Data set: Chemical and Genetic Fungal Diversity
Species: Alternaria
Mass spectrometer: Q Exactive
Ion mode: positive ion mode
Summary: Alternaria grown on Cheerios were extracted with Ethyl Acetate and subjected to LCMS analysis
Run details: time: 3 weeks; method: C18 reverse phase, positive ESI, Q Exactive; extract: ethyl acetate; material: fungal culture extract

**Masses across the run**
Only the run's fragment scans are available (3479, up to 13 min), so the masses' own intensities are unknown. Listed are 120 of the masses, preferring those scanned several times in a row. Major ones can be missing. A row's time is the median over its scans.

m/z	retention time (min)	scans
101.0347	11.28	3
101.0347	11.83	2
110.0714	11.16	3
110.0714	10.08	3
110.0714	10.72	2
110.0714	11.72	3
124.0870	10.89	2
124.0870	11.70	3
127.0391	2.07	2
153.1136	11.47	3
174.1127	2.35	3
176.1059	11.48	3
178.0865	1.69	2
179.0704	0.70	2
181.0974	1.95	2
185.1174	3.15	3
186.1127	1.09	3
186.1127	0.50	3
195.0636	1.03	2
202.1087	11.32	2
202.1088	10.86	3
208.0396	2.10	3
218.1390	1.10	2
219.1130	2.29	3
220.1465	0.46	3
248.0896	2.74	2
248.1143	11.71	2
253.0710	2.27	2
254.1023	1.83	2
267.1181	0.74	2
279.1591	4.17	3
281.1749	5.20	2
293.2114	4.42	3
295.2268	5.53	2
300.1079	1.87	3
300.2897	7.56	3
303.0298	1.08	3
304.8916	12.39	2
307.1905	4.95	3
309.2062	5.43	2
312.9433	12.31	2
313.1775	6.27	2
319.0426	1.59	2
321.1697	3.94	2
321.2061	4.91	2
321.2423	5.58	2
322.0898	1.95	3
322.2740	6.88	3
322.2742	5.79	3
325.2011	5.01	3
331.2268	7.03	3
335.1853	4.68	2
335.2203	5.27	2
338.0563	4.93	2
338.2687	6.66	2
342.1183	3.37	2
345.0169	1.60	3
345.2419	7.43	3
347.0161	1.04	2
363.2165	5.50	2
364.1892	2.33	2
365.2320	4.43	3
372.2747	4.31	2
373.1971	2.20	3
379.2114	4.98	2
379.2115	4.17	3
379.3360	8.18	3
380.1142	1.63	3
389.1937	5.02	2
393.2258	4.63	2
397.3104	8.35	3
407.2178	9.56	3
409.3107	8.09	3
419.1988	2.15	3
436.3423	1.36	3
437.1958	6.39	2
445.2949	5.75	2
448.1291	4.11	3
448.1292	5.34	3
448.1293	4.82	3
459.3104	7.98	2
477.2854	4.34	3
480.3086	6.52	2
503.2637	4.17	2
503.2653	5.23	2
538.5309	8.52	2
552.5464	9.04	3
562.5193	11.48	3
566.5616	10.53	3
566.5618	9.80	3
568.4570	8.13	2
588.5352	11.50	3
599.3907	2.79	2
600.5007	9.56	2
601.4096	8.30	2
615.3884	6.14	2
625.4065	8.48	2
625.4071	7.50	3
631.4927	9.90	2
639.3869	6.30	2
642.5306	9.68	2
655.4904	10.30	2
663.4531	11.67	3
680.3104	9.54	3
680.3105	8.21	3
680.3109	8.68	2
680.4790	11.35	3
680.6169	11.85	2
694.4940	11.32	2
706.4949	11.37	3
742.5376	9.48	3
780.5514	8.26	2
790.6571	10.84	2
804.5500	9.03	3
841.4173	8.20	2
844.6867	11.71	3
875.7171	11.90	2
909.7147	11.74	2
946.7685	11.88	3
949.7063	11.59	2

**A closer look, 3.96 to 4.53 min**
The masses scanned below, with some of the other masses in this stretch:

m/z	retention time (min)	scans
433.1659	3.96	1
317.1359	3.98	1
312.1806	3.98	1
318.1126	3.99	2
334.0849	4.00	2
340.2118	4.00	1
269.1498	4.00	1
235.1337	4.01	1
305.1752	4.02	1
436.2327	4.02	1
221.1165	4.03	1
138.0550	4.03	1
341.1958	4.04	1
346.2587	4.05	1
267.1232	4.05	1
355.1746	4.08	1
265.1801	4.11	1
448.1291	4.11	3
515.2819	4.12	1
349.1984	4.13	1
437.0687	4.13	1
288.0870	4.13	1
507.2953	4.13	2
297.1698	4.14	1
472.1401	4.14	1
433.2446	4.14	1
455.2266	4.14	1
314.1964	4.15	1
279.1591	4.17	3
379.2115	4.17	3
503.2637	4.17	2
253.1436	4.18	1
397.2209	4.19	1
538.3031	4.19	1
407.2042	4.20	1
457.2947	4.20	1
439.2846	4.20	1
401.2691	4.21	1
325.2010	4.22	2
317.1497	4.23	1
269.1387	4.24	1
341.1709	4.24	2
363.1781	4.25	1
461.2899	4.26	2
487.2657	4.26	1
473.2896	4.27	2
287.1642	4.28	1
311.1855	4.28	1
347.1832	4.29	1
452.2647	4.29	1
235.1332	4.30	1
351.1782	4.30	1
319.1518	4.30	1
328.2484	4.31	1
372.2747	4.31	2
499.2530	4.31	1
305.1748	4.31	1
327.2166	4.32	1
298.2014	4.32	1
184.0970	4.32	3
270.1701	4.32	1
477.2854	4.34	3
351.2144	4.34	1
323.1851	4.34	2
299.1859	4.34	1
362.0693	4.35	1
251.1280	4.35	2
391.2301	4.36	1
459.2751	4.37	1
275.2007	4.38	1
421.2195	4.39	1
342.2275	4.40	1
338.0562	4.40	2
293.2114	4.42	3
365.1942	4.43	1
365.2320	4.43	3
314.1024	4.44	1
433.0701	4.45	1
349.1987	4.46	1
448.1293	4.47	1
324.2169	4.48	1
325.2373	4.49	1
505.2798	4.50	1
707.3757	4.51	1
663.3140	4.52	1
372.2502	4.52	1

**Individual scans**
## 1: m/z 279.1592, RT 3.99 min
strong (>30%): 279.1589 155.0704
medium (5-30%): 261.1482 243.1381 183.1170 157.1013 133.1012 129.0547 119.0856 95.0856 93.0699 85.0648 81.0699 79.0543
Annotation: Likely formula C16H22O4 ([M+H]+, ion C16H23O4+). (p = 0.81).
Peaks:
- 279.1589 = C16H23O4+ precursor
- 261.1482 = C16H21O3+ (H2O lost)
- 243.1381 = C16H19O2+ (2 H2O lost)
- 183.1170 = C14H15+
- 157.1013 = C12H13+
- 155.0704 = C8H11O3+
- 133.1012 = C10H13+
- 129.0547 = C6H9O3+
- 119.0856 = C9H11+
- 95.0856 = C7H11+
- 93.0699 = C7H9+
- 85.0648 = C5H9O+
- 81.0699 = C6H9+
- 79.0543 = C6H7+

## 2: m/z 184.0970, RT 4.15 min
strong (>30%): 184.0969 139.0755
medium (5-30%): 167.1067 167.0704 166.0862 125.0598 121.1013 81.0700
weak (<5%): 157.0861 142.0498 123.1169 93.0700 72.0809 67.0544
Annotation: Likely formula C9H13NO3 ([M+H]+, ion C9H14NO3+). (p = 0.93).
Candidates for C9H13NO3 [M+H]+, with the chance of each:
- 20% 3-Aipta, CC(=O)C1=C(O)C(C(C)C)NC1=O
- 80% not listed
Peaks:
- 184.0969 = C9H14NO3+ precursor
- 167.0704 = C9H11O3+ (NH3 lost)
- 166.0862 = C9H12NO2+ (H2O lost)
- 157.0861 = C8H13O3+ (HCN lost)
- 142.0498 = C6H8NO3+ (C3H6 lost)
- 139.0755 = C8H11O2+ (CH3NO lost)
- 125.0598 = C7H9O2+ (C2H5NO lost)
- 93.0700 = C7H9+ (C2H5NO3 lost)
- 81.0700 = C6H9+
- 72.0809 = C4H10N+
- 67.0544 = C5H7+

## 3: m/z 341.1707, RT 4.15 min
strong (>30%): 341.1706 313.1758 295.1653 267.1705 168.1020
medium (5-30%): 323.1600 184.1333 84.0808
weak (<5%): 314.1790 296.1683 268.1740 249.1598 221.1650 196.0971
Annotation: Likely formula C16H24N2O6 ([M+H]+, ion C16H25N2O6+). (p = 0.87).
Peaks:
- 341.1706 = C16H25N2O6+ precursor
- 323.1600 = C16H23N2O5+ (H2O lost)
- 313.1758 = C15H25N2O5+ (CO lost)
- 295.1653 = C15H23N2O4+ (CH2O2 lost)
- 267.1705 = C14H23N2O3+ (C2H2O3 lost)
- 249.1598 = C14H21N2O2+ (C2H4O4 lost)
- 221.1650 = C13H21N2O+
- 196.0971 = C10H14NO3+
- 184.1333 = C10H18NO2+
- 168.1020 = C9H14NO2+
- 84.0808 = C5H10N+

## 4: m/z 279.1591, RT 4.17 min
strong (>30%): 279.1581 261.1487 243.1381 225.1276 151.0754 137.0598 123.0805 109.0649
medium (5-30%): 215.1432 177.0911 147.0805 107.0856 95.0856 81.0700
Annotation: The ion is C16H23O4+. (p = 1.00).
Peaks:
- 279.1581 = C16H23O4+ precursor
- 261.1487 = C16H21O3+ (H2O lost)
- 243.1381 = C16H19O2+ (2 H2O lost)
- 225.1276 = C16H17O+ (3 H2O lost)
- 215.1432 = C15H19O+ (CH2O2 + H2O lost)
- 177.0911 = C11H13O2+
- 151.0754 = C9H11O2+
- 147.0805 = C10H11O+
- 137.0598 = C8H9O2+
- 123.0805 = C8H11O+
- 109.0649 = C7H9O+
- 107.0856 = C8H11+
- 95.0856 = C7H11+
- 81.0700 = C6H9+

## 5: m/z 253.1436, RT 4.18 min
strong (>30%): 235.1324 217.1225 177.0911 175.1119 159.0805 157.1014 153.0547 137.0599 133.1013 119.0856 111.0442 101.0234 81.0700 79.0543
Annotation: The ion is C14H21O4+. (p = 1.00).
Peaks:
- 235.1324 = C14H19O3+ (H2O lost)
- 217.1225 = C14H17O2+ (2 H2O lost)
- 177.0911 = C11H13O2+ (C3H8O2 lost)
- 175.1119 = C12H15O+ (C2H6O3 lost)
- 159.0805 = C11H11O+
- 157.1014 = C12H13+
- 153.0547 = C8H9O3+
- 137.0599 = C8H9O2+
- 133.1013 = C10H13+
- 119.0856 = C9H11+
- 111.0442 = C6H7O2+
- 101.0234 = C4H5O3+
- 81.0700 = C6H9+
- 79.0543 = C6H7+

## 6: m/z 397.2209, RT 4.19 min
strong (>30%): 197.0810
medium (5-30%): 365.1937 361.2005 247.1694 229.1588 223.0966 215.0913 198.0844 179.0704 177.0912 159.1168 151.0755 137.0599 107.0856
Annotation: Likely formula C21H32O7 ([M+H]+, ion C21H33O7+). (p = 0.81).
Peaks:
- 361.2005 = C21H29O5+ (2 H2O lost)
- 247.1694 = C16H23O2+
- 229.1588 = C16H21O+
- 223.0966 = C12H15O4+
- 215.0913 = C10H15O5+
- 197.0810 = C10H13O4+
- 179.0704 = C10H11O3+
- 177.0912 = C11H13O2+
- 159.1168 = C12H15+
- 151.0755 = C9H11O2+
- 137.0599 = C8H9O2+
- 107.0856 = C8H11+

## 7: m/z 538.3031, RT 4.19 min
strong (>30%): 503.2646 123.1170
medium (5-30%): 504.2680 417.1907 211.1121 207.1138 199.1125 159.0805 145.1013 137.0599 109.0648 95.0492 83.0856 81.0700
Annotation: Best ion formula, uncertain: C28H44NO9+. This scan alone may not settle the call. (p = 0.51).
Peaks:
- 503.2646 = C28H39O8+ (H2O + NH3 lost)
- 211.1121 = C15H15O+
- 199.1125 = C14H15O+
- 159.0805 = C11H11O+
- 145.1013 = C11H13+
- 137.0599 = C8H9O2+
- 123.1170 = C9H15+
- 109.0648 = C7H9O+
- 95.0492 = C6H7O+
- 83.0856 = C6H11+
- 81.0700 = C6H9+

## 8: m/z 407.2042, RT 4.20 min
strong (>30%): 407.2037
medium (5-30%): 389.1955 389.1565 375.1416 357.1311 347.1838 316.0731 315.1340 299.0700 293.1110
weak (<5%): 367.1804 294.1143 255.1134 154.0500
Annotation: Likely formula C20H32O7 ([M+Na]+, ion C20H32NaO7+).

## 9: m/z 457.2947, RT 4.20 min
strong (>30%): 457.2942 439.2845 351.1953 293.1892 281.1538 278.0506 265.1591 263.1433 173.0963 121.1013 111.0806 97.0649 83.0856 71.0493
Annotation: The ion is C28H41O5+. (p = 0.93).
Peaks:
- 457.2942 = C28H41O5+ precursor
- 439.2845 = C28H39O4+ (H2O lost)
- 293.1892 = C21H25O+
- 281.1538 = C19H21O2+
- 265.1591 = C19H21O+
- 173.0963 = C12H13O+
- 111.0806 = C7H11O+
- 97.0649 = C6H9O+
- 83.0856 = C6H11+
- 71.0493 = C4H7O+

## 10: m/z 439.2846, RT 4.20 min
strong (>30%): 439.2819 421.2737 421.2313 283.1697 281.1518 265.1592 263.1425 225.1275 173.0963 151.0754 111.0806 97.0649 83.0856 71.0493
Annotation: The ion is C28H39O4+. (p = 0.98).
Peaks:
- 439.2819 = C28H39O4+ precursor
- 421.2737 = C28H37O3+ (H2O lost)
- 283.1697 = C19H23O2+
- 265.1592 = C19H21O+
- 263.1425 = C19H19O+
- 225.1275 = C16H17O+
- 173.0963 = C12H13O+
- 151.0754 = C9H11O2+
- 111.0806 = C7H11O+
- 97.0649 = C6H9O+
- 83.0856 = C6H11+
- 71.0493 = C4H7O+

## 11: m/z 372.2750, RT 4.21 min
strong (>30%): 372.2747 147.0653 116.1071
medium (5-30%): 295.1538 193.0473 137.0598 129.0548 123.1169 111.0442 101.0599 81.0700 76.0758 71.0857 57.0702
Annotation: Likely formula C20H37NO5 ([M+H]+, ion C20H38NO5+). (p = 0.86).
Candidates for C20H37NO5 [M+H]+, with the chance of each:
- 13% CCOC(=O)CCCCC(=O)OC1CC(C)(C)N(CCOC)C(C)(C)C1 (in silico)
- 87% not listed
Peaks:
- 372.2747 = C20H38NO5+ precursor
- 147.0653 = C6H11O4+
- 137.0598 = C8H9O2+
- 129.0548 = C6H9O3+
- 123.1169 = C9H15+
- 116.1071 = C6H14NO+
- 111.0442 = C6H7O2+
- 101.0599 = C5H9O2+
- 81.0700 = C6H9+
- 76.0758 = C3H10NO+
- 71.0857 = C5H11+
- 57.0702 = C4H9+

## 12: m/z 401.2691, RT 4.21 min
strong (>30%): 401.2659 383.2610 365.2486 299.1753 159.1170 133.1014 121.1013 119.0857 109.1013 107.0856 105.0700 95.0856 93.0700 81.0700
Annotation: Level 3: related to the [M+H]+ ion of terpestacin, CC1=CCC2(C)C(=O)C(=O)C(=C(C)CO)C2CCC(C)C(O)CCC(C)=CCC1, with -H2 (-2.0157 Da). (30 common, 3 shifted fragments) Formula C25H36O4, [M+H]+. The link is tentative.
Peaks:
- 401.2659 = C25H37O4+ precursor
- 365.2486 = C25H33O2+ (2 H2O lost)
- 159.1170 = C12H15+
- 133.1014 = C10H13+
- 119.0857 = C9H11+
- 109.1013 = C8H13+
- 107.0856 = C8H11+
- 105.0700 = C8H9+
- 95.0856 = C7H11+
- 93.0700 = C7H9+
- 81.0700 = C6H9+

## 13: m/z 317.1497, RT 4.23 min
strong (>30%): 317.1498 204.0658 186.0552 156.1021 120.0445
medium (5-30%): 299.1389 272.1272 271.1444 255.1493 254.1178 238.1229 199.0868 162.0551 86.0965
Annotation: Likely formula C17H20N2O4 ([M+H]+, ion C17H21N2O4+). (p = 0.80).
Peaks:
- 317.1498 = C17H21N2O4+ precursor
- 299.1389 = C17H19N2O3+ (H2O lost)
- 271.1444 = C16H19N2O2+ (CH2O2 lost)
- 255.1493 = C16H19N2O+ (CH2O3 lost)
- 254.1178 = C16H16NO2+ (CH5NO2 lost)
- 238.1229 = C16H16NO+ (CH5NO3 lost)
- 204.0658 = C11H10NO3+
- 199.0868 = C12H11N2O+
- 186.0552 = C11H8NO2+
- 162.0551 = C9H8NO2+
- 156.1021 = C8H14NO2+
- 120.0445 = C7H6NO+
- 86.0965 = C5H12N+

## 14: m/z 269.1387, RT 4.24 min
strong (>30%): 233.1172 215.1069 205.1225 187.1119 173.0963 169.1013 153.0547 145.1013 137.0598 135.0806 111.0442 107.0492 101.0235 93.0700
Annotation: Likely formula C14H20O5 ([M+H]+, ion C14H21O5+). (p = 0.78).
Peaks:
- 233.1172 = C14H17O3+ (2 H2O lost)
- 215.1069 = C14H15O2+ (3 H2O lost)
- 205.1225 = C13H17O2+ (CH2O2 + H2O lost)
- 187.1119 = C13H15O+
- 173.0963 = C12H13O+
- 169.1013 = C13H13+
- 153.0547 = C8H9O3+
- 145.1013 = C11H13+
- 137.0598 = C8H9O2+
- 135.0806 = C9H11O+
- 111.0442 = C6H7O2+
- 107.0492 = C7H7O+
- 101.0235 = C4H5O3+
- 93.0700 = C7H9+

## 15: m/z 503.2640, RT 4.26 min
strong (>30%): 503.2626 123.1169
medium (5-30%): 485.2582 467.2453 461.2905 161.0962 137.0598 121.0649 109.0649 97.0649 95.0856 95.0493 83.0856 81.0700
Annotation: The ion is C28H39O8+. (p = 0.98).
Peaks:
- 503.2626 = C28H39O8+ precursor
- 161.0962 = C11H13O+
- 137.0598 = C8H9O2+
- 123.1169 = C9H15+
- 121.0649 = C8H9O+
- 109.0649 = C7H9O+
- 97.0649 = C6H9O+
- 95.0856 = C7H11+
- 95.0493 = C6H7O+
- 83.0856 = C6H11+
- 81.0700 = C6H9+

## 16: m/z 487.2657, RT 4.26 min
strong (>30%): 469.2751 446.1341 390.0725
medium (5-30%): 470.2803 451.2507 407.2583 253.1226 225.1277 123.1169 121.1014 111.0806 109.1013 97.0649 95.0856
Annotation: Likely formula C26H40O7 ([M+Na]+, ion C26H40NaO7+). This scan alone may not settle the call. (p = 0.89).
Peaks:
- 253.1226 = C17H17O2+
- 225.1277 = C16H17O+
- 123.1169 = C9H15+
- 111.0806 = C7H11O+
- 109.1013 = C8H13+
- 97.0649 = C6H9O+
- 95.0856 = C7H11+

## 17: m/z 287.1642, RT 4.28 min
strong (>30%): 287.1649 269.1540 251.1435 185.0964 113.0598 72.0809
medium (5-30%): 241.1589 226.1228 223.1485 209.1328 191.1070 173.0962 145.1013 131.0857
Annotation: The ion is C18H23O3+. (p = 0.99).
Peaks:
- 287.1649 = C18H23O3+ precursor
- 269.1540 = C18H21O2+ (H2O lost)
- 251.1435 = C18H19O+ (2 H2O lost)
- 241.1589 = C17H21O+ (CH2O2 lost)
- 223.1485 = C17H19+ (CH2O2 + H2O lost)
- 209.1328 = C16H17+ (C2H6O3 lost)
- 191.1070 = C12H15O2+ (C6H8O lost)
- 185.0964 = C13H13O+
- 173.0962 = C12H13O+
- 145.1013 = C11H13+
- 131.0857 = C10H11+
- 113.0598 = C6H9O2+

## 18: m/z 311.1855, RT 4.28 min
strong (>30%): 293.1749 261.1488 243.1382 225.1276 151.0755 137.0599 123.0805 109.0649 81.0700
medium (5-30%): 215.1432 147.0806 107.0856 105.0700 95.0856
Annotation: The ion is C17H27O5+. (p = 1.00).
Peaks:
- 293.1749 = C17H25O4+ (H2O lost)
- 261.1488 = C16H21O3+
- 243.1382 = C16H19O2+
- 225.1276 = C16H17O+
- 215.1432 = C15H19O+
- 151.0755 = C9H11O2+
- 147.0806 = C10H11O+
- 137.0599 = C8H9O2+
- 123.0805 = C8H11O+
- 109.0649 = C7H9O+
- 107.0856 = C8H11+
- 105.0700 = C8H9+
- 95.0856 = C7H11+
- 81.0700 = C6H9+

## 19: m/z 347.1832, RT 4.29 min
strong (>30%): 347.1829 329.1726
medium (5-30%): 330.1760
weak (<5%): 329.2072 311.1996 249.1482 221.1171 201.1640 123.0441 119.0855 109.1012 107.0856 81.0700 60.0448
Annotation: Likely formula C18H28O5 ([M+Na]+, ion C18H28NaO5+). (p = 0.93).
Peaks:
- 347.1829 = C18H28NaO5+ precursor
- 329.1726 = C18H26NaO4+ (H2O lost)

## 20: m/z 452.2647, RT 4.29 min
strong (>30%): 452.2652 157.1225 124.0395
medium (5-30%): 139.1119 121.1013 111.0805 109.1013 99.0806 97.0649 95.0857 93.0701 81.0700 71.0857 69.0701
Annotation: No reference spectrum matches. Tentative formulas, best first: C24H38NO7+, score 0.67. If C24H38NO7+: fragment formulas: 157.1225 C9H17O2+, 139.1119 C9H15O+, 111.0805 C7H11O+, 109.1013 C8H13+, 99.0806 C6H11O+, 97.0649 C6H9O+, 95.0857 C7H11+, 93.0701 C7H9+, 81.0700 C6H9+, 71.0857 C5H11+, 69.0701 C5H9+.

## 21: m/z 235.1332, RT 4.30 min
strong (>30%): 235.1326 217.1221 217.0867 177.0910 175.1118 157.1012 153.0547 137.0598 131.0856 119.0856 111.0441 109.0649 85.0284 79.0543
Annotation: The ion is C14H19O3+. (p = 1.00).
Peaks:
- 235.1326 = C14H19O3+ precursor
- 217.1221 = C14H17O2+ (H2O lost)
- 177.0910 = C11H13O2+ (C3H6O lost)
- 175.1118 = C12H15O+ (C2H4O2 lost)
- 157.1012 = C12H13+ (C2H6O3 lost)
- 153.0547 = C8H9O3+ (C6H10 lost)
- 137.0598 = C8H9O2+ (C6H10O lost)
- 131.0856 = C10H11+
- 119.0856 = C9H11+
- 111.0441 = C6H7O2+
- 109.0649 = C7H9O+
- 85.0284 = C4H5O2+
- 79.0543 = C6H7+

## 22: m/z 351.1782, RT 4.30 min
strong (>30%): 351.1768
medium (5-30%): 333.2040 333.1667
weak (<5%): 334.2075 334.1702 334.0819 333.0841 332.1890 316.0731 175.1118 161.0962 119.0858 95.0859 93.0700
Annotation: Best ion formula, uncertain: C17H28NaO6+. (p = 0.84).
Peaks:
- 351.1768 = C17H28NaO6+ precursor
- 333.1667 = C17H26NaO5+ (H2O lost)
- 175.1118 = C12H15O+
- 161.0962 = C11H13O+
- 119.0858 = C9H11+
- 95.0859 = C7H11+
- 93.0700 = C7H9+

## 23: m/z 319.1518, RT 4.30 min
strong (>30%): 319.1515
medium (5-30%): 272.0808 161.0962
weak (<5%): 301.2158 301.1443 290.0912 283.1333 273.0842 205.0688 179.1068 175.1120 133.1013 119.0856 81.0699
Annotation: The ion is C16H24NaO5+. May be an in-source fragment. (p = 0.97).
Peaks:
- 319.1515 = C16H24NaO5+ precursor
- 179.1068 = C11H15O2+
- 175.1120 = C12H15O+
- 161.0962 = C11H13O+
- 133.1013 = C10H13+
- 119.0856 = C9H11+
- 81.0699 = C6H9+

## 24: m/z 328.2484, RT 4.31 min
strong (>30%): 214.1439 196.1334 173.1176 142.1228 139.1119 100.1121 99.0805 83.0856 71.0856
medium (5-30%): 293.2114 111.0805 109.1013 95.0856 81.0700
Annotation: The ion is C18H34NO4+. (p = 0.99).
Peaks:
- 293.2114 = C18H29O3+ (H2O + NH3 lost)
- 214.1439 = C11H20NO3+
- 196.1334 = C11H18NO2+
- 173.1176 = C9H17O3+
- 142.1228 = C8H16NO+
- 139.1119 = C9H15O+
- 111.0805 = C7H11O+
- 109.1013 = C8H13+
- 100.1121 = C6H14N+
- 99.0805 = C6H11O+
- 95.0856 = C7H11+
- 83.0856 = C6H11+
- 81.0700 = C6H9+
- 71.0856 = C5H11+

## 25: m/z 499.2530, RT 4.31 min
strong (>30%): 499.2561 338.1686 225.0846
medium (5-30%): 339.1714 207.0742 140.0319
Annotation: Best ion formula, uncertain: C24H36N4NaO6+. (p = 0.54).
Peaks:
- 499.2561 = C24H36N4NaO6+ precursor
- 338.1686 = C14H25N3NaO5+
- 225.0846 = C8H14N2NaO4+
- 207.0742 = C8H12N2NaO3+
- 140.0319 = C4H7NNaO3+

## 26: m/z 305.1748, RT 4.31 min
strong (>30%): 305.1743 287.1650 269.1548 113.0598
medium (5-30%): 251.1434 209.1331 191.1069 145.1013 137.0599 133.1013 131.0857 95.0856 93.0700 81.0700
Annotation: Best ion formula, uncertain: C18H25O4+. (p = 0.52).
Peaks:
- 305.1743 = C18H25O4+ precursor
- 287.1650 = C18H23O3+ (H2O lost)
- 269.1548 = C18H21O2+ (2 H2O lost)
- 251.1434 = C18H19O+ (3 H2O lost)
- 209.1331 = C16H17+
- 191.1069 = C12H15O2+
- 145.1013 = C11H13+
- 137.0599 = C8H9O2+
- 133.1013 = C10H13+
- 131.0857 = C10H11+
- 113.0598 = C6H9O2+
- 95.0856 = C7H11+
- 93.0700 = C7H9+
- 81.0700 = C6H9+

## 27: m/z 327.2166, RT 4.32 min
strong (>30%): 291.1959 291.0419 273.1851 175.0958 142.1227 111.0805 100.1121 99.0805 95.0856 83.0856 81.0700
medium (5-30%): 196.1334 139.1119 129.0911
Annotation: Best ion formula, uncertain: C18H31O5+. (p = 0.63).
Peaks:
- 291.1959 = C18H27O3+ (2 H2O lost)
- 273.1851 = C18H25O2+ (3 H2O lost)
- 175.0958 = C8H15O4+
- 139.1119 = C9H15O+
- 129.0911 = C7H13O2+
- 111.0805 = C7H11O+
- 99.0805 = C6H11O+
- 95.0856 = C7H11+
- 83.0856 = C6H11+
- 81.0700 = C6H9+

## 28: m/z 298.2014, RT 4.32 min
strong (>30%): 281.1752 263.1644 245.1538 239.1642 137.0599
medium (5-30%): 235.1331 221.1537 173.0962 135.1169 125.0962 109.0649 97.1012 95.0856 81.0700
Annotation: The ion is C16H28NO4+. (p = 1.00).
Peaks:
- 281.1752 = C16H25O4+ (NH3 lost)
- 263.1644 = C16H23O3+ (H2O + NH3 lost)
- 245.1538 = C16H21O2+ (2 H2O + NH3 lost)
- 239.1642 = C14H23O3+ (C2H5NO lost)
- 235.1331 = C14H19O3+
- 221.1537 = C14H21O2+ (C2H7NO2 lost)
- 137.0599 = C8H9O2+
- 135.1169 = C10H15+
- 125.0962 = C8H13O+
- 109.0649 = C7H9O+
- 97.1012 = C7H13+
- 95.0856 = C7H11+
- 81.0700 = C6H9+

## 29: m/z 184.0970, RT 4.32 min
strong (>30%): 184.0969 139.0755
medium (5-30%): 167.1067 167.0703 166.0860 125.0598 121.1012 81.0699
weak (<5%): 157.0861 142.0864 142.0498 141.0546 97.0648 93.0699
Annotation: Likely formula C9H13NO3 ([M+H]+, ion C9H14NO3+). (p = 0.93).
Candidates for C9H13NO3 [M+H]+, with the chance of each:
- 20% 3-Aipta, CC(=O)C1=C(O)C(C(C)C)NC1=O
- 80% not listed
Peaks:
- 184.0969 = C9H14NO3+ precursor
- 167.0703 = C9H11O3+ (NH3 lost)
- 166.0860 = C9H12NO2+ (H2O lost)
- 157.0861 = C8H13O3+ (HCN lost)
- 142.0864 = C7H12NO2+ (C2H2O lost)
- 142.0498 = C6H8NO3+ (C3H6 lost)
- 141.0546 = C7H9O3+ (C2H5N lost)
- 139.0755 = C8H11O2+ (CH3NO lost)
- 125.0598 = C7H9O2+ (C2H5NO lost)
- 97.0648 = C6H9O+ (C3H5NO2 lost)
- 93.0699 = C7H9+ (C2H5NO3 lost)
- 81.0699 = C6H9+

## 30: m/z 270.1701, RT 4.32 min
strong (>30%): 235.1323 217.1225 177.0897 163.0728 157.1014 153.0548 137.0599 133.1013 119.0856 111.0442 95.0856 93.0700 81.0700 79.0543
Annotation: The ion is C14H24NO4+. (p = 0.99).
Peaks:
- 235.1323 = C14H19O3+ (H2O + NH3 lost)
- 217.1225 = C14H17O2+ (2 H2O + NH3 lost)
- 157.1014 = C12H13+
- 153.0548 = C8H9O3+
- 137.0599 = C8H9O2+
- 133.1013 = C10H13+
- 119.0856 = C9H11+
- 111.0442 = C6H7O2+
- 95.0856 = C7H11+
- 93.0700 = C7H9+
- 81.0700 = C6H9+
- 79.0543 = C6H7+

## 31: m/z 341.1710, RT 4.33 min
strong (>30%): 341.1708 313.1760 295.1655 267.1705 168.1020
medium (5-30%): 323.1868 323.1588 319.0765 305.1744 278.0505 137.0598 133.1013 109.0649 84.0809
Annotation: Likely formula C16H24N2O6 ([M+H]+, ion C16H25N2O6+). (p = 0.80).
Peaks:
- 341.1708 = C16H25N2O6+ precursor
- 313.1760 = C15H25N2O5+ (CO lost)
- 295.1655 = C15H23N2O4+ (CH2O2 lost)
- 267.1705 = C14H23N2O3+ (C2H2O3 lost)
- 168.1020 = C9H14NO2+
- 137.0598 = C8H9O2+
- 133.1013 = C10H13+
- 109.0649 = C7H9O+
- 84.0809 = C5H10N+

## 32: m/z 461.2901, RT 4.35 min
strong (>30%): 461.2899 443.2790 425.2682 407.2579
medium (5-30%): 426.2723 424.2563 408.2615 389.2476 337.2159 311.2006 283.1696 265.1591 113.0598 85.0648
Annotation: The ion is C27H41O6+. (p = 0.98).
Peaks:
- 461.2899 = C27H41O6+ precursor
- 443.2790 = C27H39O5+ (H2O lost)
- 425.2682 = C27H37O4+ (2 H2O lost)
- 407.2579 = C27H35O3+ (3 H2O lost)
- 389.2476 = C27H33O2+
- 311.2006 = C21H27O2+
- 283.1696 = C19H23O2+
- 113.0598 = C6H9O2+
- 85.0648 = C5H9O+

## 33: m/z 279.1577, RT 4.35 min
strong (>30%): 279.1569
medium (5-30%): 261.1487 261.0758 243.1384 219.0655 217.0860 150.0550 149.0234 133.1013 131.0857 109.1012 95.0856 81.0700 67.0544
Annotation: Best ion formula, uncertain: C14H24NaO4+. Another ion of the same compound would help confirm this. (p = 0.74).
Peaks:
- 279.1569 = C14H24NaO4+ precursor
- 133.1013 = C10H13+
- 131.0857 = C10H11+
- 109.1012 = C8H13+
- 95.0856 = C7H11+
- 81.0700 = C6H9+
- 67.0544 = C5H7+

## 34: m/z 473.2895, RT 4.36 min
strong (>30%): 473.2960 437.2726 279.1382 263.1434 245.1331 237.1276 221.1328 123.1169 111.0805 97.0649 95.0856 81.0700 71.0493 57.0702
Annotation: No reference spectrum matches. Tentative formulas, best first: C28H41O6+, score 0.31. Low-mass fragments fit 123.1169 C9H15+, 111.0805 C7H11O+, 97.0649 C6H9O+, 95.0856 C7H11+, 81.0700 C6H9+, 71.0493 C4H7O+, 57.0702 C4H9+.

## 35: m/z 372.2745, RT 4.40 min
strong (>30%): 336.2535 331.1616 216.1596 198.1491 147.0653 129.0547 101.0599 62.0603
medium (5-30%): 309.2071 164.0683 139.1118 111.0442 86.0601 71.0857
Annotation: Likely formula C20H37NO5 ([M+H]+, ion C20H38NO5+). (p = 0.71).
Peaks:
- 336.2535 = C20H34NO3+ (2 H2O lost)
- 309.2071 = C18H29O4+
- 216.1596 = C11H22NO3+
- 198.1491 = C11H20NO2+
- 147.0653 = C6H11O4+
- 139.1118 = C9H15O+
- 129.0547 = C6H9O3+
- 111.0442 = C6H7O2+
- 101.0599 = C5H9O2+
- 86.0601 = C4H8NO+
- 71.0857 = C5H11+
- 62.0603 = C2H8NO+

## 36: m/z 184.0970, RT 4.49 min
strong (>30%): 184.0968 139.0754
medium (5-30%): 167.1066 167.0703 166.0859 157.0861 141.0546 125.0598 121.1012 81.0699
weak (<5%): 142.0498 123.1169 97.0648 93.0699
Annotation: Likely formula C9H13NO3 ([M+H]+, ion C9H14NO3+). (p = 0.93).
Candidates for C9H13NO3 [M+H]+, with the chance of each:
- 20% 3-Aipta, CC(=O)C1=C(O)C(C(C)C)NC1=O
- 80% not listed
Peaks:
- 184.0968 = C9H14NO3+ precursor
- 167.0703 = C9H11O3+ (NH3 lost)
- 166.0859 = C9H12NO2+ (H2O lost)
- 157.0861 = C8H13O3+ (HCN lost)
- 142.0498 = C6H8NO3+ (C3H6 lost)
- 141.0546 = C7H9O3+ (C2H5N lost)
- 139.0754 = C8H11O2+ (CH3NO lost)
- 125.0598 = C7H9O2+ (C2H5NO lost)
- 97.0648 = C6H9O+ (C3H5NO2 lost)
- 93.0699 = C7H9+ (C2H5NO3 lost)
- 81.0699 = C6H9+

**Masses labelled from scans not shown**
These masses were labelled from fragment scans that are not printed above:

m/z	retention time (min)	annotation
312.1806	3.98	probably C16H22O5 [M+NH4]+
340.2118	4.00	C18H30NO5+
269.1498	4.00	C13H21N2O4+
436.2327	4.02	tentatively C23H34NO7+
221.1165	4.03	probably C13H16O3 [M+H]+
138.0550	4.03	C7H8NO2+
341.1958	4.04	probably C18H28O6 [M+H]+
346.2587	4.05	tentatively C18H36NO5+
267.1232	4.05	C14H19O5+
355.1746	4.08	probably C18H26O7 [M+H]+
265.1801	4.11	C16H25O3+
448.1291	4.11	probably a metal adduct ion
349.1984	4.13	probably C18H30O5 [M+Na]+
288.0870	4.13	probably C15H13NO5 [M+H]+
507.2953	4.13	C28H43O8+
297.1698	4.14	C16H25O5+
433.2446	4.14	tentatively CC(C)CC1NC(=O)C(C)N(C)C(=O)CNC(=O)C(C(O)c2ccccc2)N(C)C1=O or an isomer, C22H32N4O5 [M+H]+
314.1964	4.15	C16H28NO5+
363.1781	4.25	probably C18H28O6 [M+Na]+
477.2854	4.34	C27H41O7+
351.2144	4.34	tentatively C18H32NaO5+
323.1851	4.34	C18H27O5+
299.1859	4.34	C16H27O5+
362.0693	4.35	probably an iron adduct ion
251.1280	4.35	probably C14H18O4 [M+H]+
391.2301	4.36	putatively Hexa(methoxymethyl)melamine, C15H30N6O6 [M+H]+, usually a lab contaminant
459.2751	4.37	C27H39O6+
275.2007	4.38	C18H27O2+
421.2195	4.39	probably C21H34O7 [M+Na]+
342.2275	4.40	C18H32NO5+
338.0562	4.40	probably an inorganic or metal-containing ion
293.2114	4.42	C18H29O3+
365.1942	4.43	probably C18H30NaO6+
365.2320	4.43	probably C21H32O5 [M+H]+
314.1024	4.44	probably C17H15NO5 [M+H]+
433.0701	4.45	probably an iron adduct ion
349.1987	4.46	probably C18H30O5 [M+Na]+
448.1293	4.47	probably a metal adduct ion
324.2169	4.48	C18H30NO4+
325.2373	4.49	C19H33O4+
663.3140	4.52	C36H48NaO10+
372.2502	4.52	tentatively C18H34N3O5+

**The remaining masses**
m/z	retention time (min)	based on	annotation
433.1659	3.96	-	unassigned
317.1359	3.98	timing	probably [M+Na]+ of the molecule that gives 312.1806 (C16H22O5)
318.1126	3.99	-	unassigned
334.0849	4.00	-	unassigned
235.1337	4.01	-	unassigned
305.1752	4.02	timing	probably [M+H-2H2O]+ of the molecule that gives 341.1958 (C18H28O6)
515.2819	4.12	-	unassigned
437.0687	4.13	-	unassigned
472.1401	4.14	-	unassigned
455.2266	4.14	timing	probably [M+Na]+ of the molecule that gives 433.2446 (C22H32N4O5)
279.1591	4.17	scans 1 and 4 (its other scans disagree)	probably C16H22O4 [M+H]+
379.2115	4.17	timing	probably [M+H-H2O]+ of the molecule that gives 397.2209 (C21H32O7)
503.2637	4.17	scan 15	C28H39O8+
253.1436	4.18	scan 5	C14H21O4+
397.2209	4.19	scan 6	probably C21H32O7 [M+H]+
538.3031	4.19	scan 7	tentatively C28H44NO9+
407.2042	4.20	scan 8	probably C20H32O7 [M+Na]+
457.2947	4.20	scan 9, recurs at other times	C28H41O5+ (perhaps background, or a peak's tail)
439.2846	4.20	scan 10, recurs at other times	C28H39O4+ (perhaps background, or a peak's tail)
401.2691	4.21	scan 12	probably C25H36O4 [M+H]+
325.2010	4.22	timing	probably [M+H]+ of the molecule that gives 347.1832 (C18H28O5)
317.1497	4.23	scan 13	probably C17H20N2O4 [M+H]+
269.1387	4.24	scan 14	probably C14H20O5 [M+H]+
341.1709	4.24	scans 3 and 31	probably C16H24N2O6 [M+H]+
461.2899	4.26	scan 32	C27H41O6+
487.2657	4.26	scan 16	probably C26H40O7 [M+Na]+
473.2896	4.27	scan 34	unassigned
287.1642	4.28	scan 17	C18H23O3+
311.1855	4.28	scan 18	C17H27O5+
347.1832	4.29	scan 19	probably C18H28O5 [M+Na]+
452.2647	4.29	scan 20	unassigned
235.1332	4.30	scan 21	C14H19O3+
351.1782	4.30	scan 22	tentatively C17H28NaO6+
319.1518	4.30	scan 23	probably C16H24NaO5+
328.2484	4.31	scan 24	C18H34NO4+
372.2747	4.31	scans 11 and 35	probably C20H37NO5 [M+H]+
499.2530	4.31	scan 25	tentatively C24H36N4NaO6+
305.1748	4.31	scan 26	tentatively C18H25O4+
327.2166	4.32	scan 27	tentatively C18H31O5+
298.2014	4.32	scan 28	C16H28NO4+
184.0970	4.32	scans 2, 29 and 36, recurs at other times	probably C9H13NO3 [M+H]+ (perhaps background, or a peak's tail)
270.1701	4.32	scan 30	C14H24NO4+
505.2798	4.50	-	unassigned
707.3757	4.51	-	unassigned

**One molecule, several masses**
- At 3.98 min, 2 masses probably come from one molecule, C16H22O5: 312.1806 [M+NH4]+ and 317.1359 [M+Na]+.
- At 4.04 min, 2 masses probably come from one molecule, C18H28O6: 341.1958 [M+H]+ and 305.1752 [M+H-2H2O]+.
- At 4.14 min, 2 masses probably come from one molecule, tentatively CC(C)CC1NC(=O)C(C)N(C)C(=O)CNC(=O)C(C(O)c2ccccc2)N(C)C1=O or an isomer (C22H32N4O5): 433.2446 [M+H]+ and 455.2266 [M+Na]+.
- At 4.19 min, 2 masses probably come from one molecule, C21H32O7: 397.2209 [M+H]+ and 379.2115 [M+H-H2O]+.
- At 4.29 min, 2 masses probably come from one molecule, C18H28O5: 347.1832 [M+Na]+ and 325.2010 [M+H]+.